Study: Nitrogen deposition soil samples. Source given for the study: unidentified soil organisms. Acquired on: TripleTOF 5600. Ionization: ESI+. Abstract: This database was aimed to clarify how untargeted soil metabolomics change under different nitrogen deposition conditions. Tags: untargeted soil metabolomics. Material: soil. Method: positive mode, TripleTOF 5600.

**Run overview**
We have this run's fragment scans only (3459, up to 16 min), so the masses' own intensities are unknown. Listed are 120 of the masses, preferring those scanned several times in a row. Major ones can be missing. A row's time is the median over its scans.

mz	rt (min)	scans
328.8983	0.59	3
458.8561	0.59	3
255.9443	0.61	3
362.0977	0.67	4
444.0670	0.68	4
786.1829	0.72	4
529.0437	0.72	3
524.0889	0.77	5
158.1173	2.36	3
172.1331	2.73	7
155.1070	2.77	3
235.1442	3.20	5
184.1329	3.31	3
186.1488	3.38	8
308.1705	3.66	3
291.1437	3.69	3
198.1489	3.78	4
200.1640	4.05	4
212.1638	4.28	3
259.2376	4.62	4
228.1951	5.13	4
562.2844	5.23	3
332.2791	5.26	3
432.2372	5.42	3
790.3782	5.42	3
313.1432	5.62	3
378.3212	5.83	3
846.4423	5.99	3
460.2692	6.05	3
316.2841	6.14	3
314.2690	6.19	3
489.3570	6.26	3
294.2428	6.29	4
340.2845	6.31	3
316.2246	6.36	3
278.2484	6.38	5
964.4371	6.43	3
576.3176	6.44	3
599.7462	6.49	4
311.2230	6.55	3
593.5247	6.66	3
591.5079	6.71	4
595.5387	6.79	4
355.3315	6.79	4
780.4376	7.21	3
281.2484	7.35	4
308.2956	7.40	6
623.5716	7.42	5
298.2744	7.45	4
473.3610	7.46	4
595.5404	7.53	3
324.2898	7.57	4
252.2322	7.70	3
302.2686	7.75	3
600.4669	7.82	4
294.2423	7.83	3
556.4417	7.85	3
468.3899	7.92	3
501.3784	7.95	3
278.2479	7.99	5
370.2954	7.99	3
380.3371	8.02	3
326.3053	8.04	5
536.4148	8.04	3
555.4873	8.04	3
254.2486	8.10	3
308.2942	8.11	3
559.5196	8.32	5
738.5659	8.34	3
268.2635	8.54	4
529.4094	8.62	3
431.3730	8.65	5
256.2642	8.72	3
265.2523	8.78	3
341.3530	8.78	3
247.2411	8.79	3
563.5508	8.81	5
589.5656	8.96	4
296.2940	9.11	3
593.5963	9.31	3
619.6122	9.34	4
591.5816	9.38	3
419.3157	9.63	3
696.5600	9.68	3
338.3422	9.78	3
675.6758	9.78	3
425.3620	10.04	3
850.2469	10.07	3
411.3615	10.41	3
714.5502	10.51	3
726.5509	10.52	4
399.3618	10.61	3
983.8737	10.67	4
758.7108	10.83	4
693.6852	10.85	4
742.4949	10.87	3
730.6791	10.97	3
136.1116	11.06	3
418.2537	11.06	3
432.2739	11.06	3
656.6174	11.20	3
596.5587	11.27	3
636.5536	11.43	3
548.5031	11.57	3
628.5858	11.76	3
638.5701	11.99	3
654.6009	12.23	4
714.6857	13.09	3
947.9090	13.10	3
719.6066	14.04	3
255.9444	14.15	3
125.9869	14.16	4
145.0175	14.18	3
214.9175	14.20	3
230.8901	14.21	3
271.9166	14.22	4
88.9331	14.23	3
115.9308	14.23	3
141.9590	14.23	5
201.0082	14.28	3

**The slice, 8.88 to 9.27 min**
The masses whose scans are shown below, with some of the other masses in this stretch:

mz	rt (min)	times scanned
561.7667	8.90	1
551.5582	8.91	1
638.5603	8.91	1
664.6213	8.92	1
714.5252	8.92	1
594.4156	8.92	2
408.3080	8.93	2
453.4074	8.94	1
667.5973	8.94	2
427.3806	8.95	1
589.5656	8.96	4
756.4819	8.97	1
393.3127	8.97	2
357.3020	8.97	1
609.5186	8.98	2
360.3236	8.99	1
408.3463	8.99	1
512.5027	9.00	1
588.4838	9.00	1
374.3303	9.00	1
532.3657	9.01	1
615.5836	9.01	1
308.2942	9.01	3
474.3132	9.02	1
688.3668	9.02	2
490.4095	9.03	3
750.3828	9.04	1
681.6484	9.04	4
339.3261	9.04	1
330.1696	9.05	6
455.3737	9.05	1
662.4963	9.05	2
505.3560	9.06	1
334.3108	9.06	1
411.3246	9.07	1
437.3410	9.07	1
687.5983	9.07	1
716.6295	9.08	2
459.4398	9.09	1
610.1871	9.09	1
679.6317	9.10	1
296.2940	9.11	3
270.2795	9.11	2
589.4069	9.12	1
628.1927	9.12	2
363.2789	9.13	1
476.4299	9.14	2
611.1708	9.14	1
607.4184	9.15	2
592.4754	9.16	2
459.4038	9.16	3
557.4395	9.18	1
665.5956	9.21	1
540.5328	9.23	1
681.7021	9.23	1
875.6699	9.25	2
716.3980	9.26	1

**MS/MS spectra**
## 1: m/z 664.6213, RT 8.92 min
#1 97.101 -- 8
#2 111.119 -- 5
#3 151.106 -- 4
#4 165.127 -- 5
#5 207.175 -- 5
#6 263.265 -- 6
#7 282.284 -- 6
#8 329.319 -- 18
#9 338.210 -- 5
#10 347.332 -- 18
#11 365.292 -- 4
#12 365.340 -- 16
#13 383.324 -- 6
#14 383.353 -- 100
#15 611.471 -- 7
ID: Tentative formulas, best first: C42H82NO4+, score 0.67. Assuming C42H82NO4+: assigned ions: 383.353 C24H47O3+, 365.340 C24H45O2+, 347.332 C24H43O+, 329.319 C24H41+, 207.175 C14H23O+, 165.127 C11H17O+, 97.101 C7H13+. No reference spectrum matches.

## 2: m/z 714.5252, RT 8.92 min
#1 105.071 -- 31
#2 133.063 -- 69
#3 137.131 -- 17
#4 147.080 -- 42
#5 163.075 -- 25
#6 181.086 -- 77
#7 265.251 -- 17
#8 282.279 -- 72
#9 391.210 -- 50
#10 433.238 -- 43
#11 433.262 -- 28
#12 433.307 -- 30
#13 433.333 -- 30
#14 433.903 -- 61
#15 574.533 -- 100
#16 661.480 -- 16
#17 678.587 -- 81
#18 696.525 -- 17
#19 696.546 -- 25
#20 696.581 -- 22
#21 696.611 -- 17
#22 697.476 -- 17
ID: Small ions: 105.071 C8H9+. No formula scored well. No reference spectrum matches.

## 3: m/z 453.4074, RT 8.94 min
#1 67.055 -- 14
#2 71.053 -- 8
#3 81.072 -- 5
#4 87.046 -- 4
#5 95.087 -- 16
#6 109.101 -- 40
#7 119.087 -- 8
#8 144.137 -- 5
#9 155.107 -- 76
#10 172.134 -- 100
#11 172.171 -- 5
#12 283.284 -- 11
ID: Small ions: 172.171 C10H22NO+, 119.087 C9H11+, 109.101 C8H13+, 95.087 C7H11+, 67.055 C5H7+. Tentative formulas, best first: C27H53N2O3+, score 0.21. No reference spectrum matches.

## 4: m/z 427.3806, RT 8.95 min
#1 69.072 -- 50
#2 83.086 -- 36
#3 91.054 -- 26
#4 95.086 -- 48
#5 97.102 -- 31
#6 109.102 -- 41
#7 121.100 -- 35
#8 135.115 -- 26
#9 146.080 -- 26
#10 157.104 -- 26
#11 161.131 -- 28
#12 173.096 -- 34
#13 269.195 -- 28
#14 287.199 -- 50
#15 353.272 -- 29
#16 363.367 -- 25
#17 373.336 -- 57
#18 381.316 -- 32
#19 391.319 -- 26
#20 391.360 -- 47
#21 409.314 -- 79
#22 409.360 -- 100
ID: Mass differences fit 2 H2O to 391.360, CH2O2 + H2O to 363.367. Small ions: 146.080 C6H12NO3+, 109.102 C8H13+, 97.102 C7H13+, 95.086 C7H11+, 83.086 C6H11+. No formula scored well. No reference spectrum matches.

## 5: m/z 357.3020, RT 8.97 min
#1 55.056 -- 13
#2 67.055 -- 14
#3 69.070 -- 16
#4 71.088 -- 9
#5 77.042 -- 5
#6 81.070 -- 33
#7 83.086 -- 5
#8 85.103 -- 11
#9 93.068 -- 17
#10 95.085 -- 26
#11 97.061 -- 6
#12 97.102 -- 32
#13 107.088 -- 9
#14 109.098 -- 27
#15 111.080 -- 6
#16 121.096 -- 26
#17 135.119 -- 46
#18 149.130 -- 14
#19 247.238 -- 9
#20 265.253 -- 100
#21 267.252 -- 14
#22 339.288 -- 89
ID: Lipid MG 18:1 (C21H40O4, [M+H]+); chains and positions are not fixed.
Peak formulas, by exact mass:
  m/z 55.056 C4H7+
  m/z 67.055 C5H7+
  m/z 69.070 C5H9+
  m/z 81.070 C6H9+
  m/z 83.086 C6H11+
  m/z 85.103 C6H13+
  m/z 95.085 C7H11+
  m/z 97.102 C7H13+
  m/z 111.080 C7H11O+
  m/z 265.253 C18H33O+
  m/z 339.288 C21H39O3+

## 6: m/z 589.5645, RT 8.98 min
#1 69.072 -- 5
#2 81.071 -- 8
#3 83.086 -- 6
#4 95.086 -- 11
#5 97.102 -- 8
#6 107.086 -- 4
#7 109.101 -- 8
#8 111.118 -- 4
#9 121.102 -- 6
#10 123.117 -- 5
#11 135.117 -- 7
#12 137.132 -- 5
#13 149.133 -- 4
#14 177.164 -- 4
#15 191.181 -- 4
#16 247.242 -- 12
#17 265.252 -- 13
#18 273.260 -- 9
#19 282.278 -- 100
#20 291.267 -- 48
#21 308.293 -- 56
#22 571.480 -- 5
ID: Likely formula C38H72N2O2 ([M+H]+, ion C38H73N2O2+).
Peak formulas, by exact mass:
  m/z 81.071 C6H9+
  m/z 83.086 C6H11+
  m/z 95.086 C7H11+
  m/z 97.102 C7H13+
  m/z 107.086 C8H11+
  m/z 109.101 C8H13+
  m/z 111.118 C8H15+
  m/z 121.102 C9H13+
  m/z 123.117 C9H15+
  m/z 135.117 C10H15+
  m/z 137.132 C10H17+
  m/z 149.133 C11H17+
  m/z 177.164 C13H21+
  m/z 191.181 C14H23+
  m/z 247.242 C18H31+
  m/z 265.252 C18H33O+
  m/z 273.260 C20H33+
  m/z 282.278 C18H36NO+
  m/z 291.267 C20H35O+
  m/z 308.293 C20H38NO+

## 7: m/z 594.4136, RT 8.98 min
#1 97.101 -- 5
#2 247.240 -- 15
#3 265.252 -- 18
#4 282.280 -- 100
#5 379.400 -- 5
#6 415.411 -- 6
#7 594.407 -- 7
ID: Ion formula probably C30H61NO8P+. This scan alone may not settle the call.
Chance of each structure for C30H60NO8P [M+H]+:
  CCCCCCCCCCCCCCCC(=O)NCCOP(=O)(O)OCC(O)COC(=O)CCCCCCCC 19%
  other 81%
Peak formulas, by exact mass:
  m/z 97.101 C7H13+
  m/z 265.252 C18H33O+
  m/z 282.280 C18H36NO+

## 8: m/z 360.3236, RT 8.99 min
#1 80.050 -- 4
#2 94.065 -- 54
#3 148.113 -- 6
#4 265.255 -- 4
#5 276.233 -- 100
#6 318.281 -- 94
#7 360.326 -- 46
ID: Likely formula C24H41NO ([M+H]+, ion C24H42NO+).
Chance of each structure for C24H41NO [M+H]+:
  CCCCCCCCCCCC(=O)Nc1c(C(C)C)cccc1C(C)C (in silico) 17%
  other 83%
Peak formulas, by exact mass:
  m/z 80.050 C5H6N+
  m/z 94.065 C6H8N+
  m/z 148.113 C10H14N+
  m/z 265.255 C18H33O+
  m/z 276.233 C18H30NO+
  m/z 318.281 C21H36NO+
  m/z 360.326 C24H42NO+ precursor

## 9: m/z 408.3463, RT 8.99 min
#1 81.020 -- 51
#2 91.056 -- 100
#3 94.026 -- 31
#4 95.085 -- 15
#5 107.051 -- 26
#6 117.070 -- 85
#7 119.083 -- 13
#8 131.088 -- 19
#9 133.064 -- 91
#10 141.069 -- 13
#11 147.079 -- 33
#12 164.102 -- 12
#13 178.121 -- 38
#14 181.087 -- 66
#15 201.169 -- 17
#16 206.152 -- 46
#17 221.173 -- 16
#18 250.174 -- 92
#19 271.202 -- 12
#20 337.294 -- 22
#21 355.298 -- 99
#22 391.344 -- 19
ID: Small ions: 107.051 C7H7O+. No formula scored well. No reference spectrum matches.

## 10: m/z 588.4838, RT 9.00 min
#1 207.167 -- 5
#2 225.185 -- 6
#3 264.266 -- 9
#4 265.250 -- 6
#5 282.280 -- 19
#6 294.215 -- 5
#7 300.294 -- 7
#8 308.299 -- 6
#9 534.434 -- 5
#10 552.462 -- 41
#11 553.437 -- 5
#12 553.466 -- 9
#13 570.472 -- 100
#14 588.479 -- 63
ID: Mass differences fit H2O to 570.472, 2 H2O to 552.462. No formula scored well. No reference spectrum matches.

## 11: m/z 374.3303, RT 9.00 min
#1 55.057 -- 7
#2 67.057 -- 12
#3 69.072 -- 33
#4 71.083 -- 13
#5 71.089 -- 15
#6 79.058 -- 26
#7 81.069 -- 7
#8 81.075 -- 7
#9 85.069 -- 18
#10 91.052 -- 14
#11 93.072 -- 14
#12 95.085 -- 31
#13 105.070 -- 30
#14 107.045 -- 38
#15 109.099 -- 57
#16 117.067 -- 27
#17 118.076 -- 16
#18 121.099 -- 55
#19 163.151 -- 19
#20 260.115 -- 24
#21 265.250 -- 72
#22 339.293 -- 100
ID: Elutes with scan 5, and together they fit one molecule, C21H40O4, as [M+H]+ there and [M+NH4]+ here. Without that clue: Mass differences fit H2O + NH3 to 339.293. Small ions: 105.070 C8H9+. No formula scored well. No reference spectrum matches.

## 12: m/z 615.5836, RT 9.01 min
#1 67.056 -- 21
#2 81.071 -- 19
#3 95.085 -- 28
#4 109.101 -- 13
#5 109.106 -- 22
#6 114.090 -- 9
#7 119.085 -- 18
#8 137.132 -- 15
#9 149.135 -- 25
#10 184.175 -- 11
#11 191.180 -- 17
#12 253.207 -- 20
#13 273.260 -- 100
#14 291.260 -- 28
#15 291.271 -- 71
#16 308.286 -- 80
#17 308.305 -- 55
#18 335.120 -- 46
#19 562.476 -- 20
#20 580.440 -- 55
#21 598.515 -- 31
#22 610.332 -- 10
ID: Ion formula probably C40H75N2O2+. This ion alone may not settle the call.

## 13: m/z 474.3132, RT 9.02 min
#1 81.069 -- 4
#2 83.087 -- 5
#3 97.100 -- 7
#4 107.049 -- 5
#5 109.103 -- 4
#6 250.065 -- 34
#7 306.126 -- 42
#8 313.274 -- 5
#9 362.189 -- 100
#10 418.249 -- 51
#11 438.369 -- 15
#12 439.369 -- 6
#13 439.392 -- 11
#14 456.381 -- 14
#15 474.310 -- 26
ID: Ion formula probably C28H45NO3P+. Class: Benzene and substituted derivatives.
Chance of each structure for C28H44NO3P [M+H]+:
  CC(C)(C)c1ccc(OP(N)(=O)Oc2ccc(C(C)(C)C)cc2C(C)(C)C)c(C(C)(C)C)c1 (in silico) 18%
  other 82%
Peak formulas, by exact mass:
  m/z 83.087 C6H11+
  m/z 306.126 C16H21NO3P+
  m/z 362.189 C20H29NO3P+
  m/z 418.249 C24H37NO3P+
  m/z 474.310 C28H45NO3P+ precursor

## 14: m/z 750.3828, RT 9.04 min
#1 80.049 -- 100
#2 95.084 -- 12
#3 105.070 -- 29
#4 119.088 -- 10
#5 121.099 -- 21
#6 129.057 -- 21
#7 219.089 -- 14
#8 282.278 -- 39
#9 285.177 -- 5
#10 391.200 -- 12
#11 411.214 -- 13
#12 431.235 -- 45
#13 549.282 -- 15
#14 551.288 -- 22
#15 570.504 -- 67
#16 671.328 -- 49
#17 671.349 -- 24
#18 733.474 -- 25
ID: Small ions: 105.070 C8H9+, 80.049 C5H6N+. No formula scored well. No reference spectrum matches.

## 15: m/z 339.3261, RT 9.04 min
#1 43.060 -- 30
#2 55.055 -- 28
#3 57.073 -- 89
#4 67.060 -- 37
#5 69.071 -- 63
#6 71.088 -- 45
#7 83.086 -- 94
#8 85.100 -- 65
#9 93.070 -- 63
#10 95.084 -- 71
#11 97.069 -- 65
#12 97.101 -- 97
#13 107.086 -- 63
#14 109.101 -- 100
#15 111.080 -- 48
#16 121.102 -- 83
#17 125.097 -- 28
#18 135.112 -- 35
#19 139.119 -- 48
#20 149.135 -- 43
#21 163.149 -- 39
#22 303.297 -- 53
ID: The ion is C22H43O2+.
Peak formulas, by exact mass:
  m/z 55.055 C4H7+
  m/z 69.071 C5H9+
  m/z 83.086 C6H11+
  m/z 85.100 C6H13+
  m/z 93.070 C7H9+
  m/z 97.101 C7H13+
  m/z 107.086 C8H11+
  m/z 109.101 C8H13+
  m/z 111.080 C7H11O+
  m/z 121.102 C9H13+
  m/z 125.097 C8H13O+
  m/z 163.149 C12H19+

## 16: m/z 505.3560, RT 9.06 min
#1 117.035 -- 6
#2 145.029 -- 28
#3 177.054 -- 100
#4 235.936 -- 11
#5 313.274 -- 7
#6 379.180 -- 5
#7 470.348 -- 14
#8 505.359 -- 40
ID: Likely formula C30H48O6 ([M+H]+, ion C30H49O6+).
Chance of each structure for C30H48O6 [M+H]+:
  COc1cc(C=CC(=O)OCCCCCCCCCCCCCCCCCCCC(=O)O)ccc1O (in silico) 14%
  other 86%
Peak formulas, by exact mass:
  m/z 117.035 C8H5O+
  m/z 145.029 C9H5O2+
  m/z 177.054 C10H9O3+
  m/z 313.274 C19H37O3+
  m/z 505.359 C30H49O6+ precursor

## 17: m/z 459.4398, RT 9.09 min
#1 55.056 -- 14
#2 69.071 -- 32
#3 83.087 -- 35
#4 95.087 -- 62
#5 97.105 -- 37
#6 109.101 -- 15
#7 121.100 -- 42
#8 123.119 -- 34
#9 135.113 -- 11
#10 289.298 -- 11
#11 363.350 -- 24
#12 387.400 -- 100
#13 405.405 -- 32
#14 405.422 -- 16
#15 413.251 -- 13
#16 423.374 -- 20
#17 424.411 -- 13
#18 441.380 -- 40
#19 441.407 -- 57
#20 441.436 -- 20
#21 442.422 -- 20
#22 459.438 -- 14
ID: Ion formula probably C28H59O4+.

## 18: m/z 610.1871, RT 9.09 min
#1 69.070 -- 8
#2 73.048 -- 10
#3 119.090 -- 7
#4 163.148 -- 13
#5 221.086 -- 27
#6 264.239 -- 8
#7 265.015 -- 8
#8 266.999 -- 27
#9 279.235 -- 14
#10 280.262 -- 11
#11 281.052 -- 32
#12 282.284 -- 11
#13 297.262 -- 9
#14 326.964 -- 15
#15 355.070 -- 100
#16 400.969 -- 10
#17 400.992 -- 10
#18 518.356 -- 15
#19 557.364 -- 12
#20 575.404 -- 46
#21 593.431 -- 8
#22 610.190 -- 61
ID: Small ions: 163.148 C12H19+, 69.070 C5H9+. No formula scored well. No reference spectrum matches.

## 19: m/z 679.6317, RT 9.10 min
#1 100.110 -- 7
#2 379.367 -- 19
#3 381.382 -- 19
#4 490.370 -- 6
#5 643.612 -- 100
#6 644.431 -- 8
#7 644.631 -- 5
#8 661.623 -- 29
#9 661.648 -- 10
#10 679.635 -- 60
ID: Mass differences fit H2O to 661.623, 2 H2O to 643.612. Tentative formulas, best first: C42H83N2O4+, score 0.84. The first would be C42H82N2O4 as [M+H]+. Assuming C42H83N2O4+: fragments: 661.623 C42H81N2O3+, 643.612 C42H79N2O2+, 379.367 C24H47N2O+. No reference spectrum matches.

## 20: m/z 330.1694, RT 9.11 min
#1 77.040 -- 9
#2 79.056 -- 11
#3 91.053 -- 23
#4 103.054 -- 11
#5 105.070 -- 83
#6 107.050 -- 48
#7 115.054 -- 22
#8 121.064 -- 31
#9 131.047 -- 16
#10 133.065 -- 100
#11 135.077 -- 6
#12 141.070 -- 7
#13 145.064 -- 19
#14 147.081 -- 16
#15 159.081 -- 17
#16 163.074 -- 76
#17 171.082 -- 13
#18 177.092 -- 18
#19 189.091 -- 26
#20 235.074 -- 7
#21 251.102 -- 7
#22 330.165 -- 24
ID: Tentatively c1cc(OCC2CO2)ccc1Cc1ccc(OCC2CO2)cc1 or a related isomer (C19H20O4, [M+NH4]+).
Chance of each structure for C19H20O4 [M+NH4]+:
  c1cc(OCC2CO2)ccc1Cc1ccc(OCC2CO2)cc1 30%
  c1ccc(OCC2CO2)c(Cc2ccccc2OCC2CO2)c1 12%
  c1ccc(OCC2CO2)c(Cc2ccc(OCC3CO3)cc2)c1 7%
  other 51%
Peak formulas, by exact mass:
  m/z 77.040 C6H5+
  m/z 91.053 C7H7+
  m/z 103.054 C8H7+
  m/z 105.070 C8H9+
  m/z 107.050 C7H7O+
  m/z 115.054 C9H7+
  m/z 121.064 C8H9O+
  m/z 133.065 C9H9O+
  m/z 141.070 C11H9+
  m/z 147.081 C10H11O+
  m/z 159.081 C11H11O+
  m/z 171.082 C12H11O+
  m/z 177.092 C11H13O2+
  m/z 189.091 C12H13O2+
  m/z 235.074 C16H11O2+

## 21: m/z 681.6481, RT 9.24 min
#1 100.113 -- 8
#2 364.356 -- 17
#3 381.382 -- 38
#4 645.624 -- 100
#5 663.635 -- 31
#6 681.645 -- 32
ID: Likely formula C42H84N2O4 ([M+H]+, ion C42H85N2O4+).

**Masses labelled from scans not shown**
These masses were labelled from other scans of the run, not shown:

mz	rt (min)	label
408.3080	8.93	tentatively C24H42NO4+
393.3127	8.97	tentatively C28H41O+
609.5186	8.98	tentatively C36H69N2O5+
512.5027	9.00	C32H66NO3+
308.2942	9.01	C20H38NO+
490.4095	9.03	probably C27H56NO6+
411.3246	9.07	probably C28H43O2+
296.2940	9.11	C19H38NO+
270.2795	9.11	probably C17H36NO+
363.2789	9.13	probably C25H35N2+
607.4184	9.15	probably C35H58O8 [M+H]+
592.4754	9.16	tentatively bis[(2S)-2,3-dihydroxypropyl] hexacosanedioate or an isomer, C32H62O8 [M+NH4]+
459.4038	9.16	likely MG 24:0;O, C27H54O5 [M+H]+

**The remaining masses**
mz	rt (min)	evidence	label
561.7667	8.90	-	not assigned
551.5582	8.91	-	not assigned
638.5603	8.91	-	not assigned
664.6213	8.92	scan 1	not assigned
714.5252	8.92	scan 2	not assigned
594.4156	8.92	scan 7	tentatively C30H61NO8P+
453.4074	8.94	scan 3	not assigned
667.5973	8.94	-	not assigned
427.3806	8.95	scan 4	not assigned
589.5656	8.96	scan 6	probably C38H72N2O2 [M+H]+
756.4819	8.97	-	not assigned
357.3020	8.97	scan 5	MG 18:1, C21H40O4 [M+H]+
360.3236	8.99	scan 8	probably C24H41NO [M+H]+
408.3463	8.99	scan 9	not assigned
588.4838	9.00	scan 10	not assigned
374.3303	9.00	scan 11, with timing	probably [M+NH4]+ of the molecule that gives 357.3020 (MG 18:1)
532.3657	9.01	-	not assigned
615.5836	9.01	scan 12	tentatively C40H75N2O2+
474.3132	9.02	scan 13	tentatively C28H45NO3P+
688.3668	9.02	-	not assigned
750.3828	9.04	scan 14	not assigned
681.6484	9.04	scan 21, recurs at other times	probably C42H84N2O4 [M+H]+ (perhaps background, or a peak's tail)
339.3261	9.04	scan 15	C22H43O2+
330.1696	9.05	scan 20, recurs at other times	tentatively c1cc(OCC2CO2)ccc1Cc1ccc(OCC2CO2)cc1 or an isomer, C19H20O4 [M+NH4]+, usually a lab contaminant (perhaps background, or a peak's tail)
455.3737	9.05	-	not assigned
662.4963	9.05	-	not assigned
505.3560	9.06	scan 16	probably C30H48O6 [M+H]+
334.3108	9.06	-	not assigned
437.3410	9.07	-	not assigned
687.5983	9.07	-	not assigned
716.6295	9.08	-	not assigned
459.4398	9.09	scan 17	tentatively C28H59O4+
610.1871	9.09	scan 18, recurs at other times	not assigned (perhaps background, or a peak's tail)
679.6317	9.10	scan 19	not assigned
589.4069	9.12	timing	probably [M+H-H2O]+ of the molecule that gives 607.4184 (C35H58O8)
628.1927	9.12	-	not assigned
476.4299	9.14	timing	probably [M+NH4]+ of the molecule that gives 459.4038 (likely MG 24:0;O)
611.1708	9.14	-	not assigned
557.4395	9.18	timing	probably [M+H-H2O]+ of the molecule that gives 592.4754 (C32H62O8)
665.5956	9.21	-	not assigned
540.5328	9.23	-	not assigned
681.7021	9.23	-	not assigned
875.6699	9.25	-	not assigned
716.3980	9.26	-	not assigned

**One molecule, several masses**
- At 8.97 min, 2 masses probably come from one molecule, MG 18:1 (C21H40O4): 357.3020 [M+H]+ and 374.3303 [M+NH4]+.
- At 9.15 min, 2 masses probably come from one molecule, C35H58O8: 607.4184 [M+H]+ and 589.4069 [M+H-H2O]+.
- At 9.16 min, 2 masses probably come from one molecule, tentatively bis[(2S)-2,3-dihydroxypropyl] hexacosanedioate or an isomer (C32H62O8): 592.4754 [M+NH4]+ and 557.4395 [M+H-H2O]+.
- At 9.16 min, 2 masses probably come from one molecule, likely MG 24:0;O (C27H54O5): 459.4038 [M+H]+ and 476.4299 [M+NH4]+.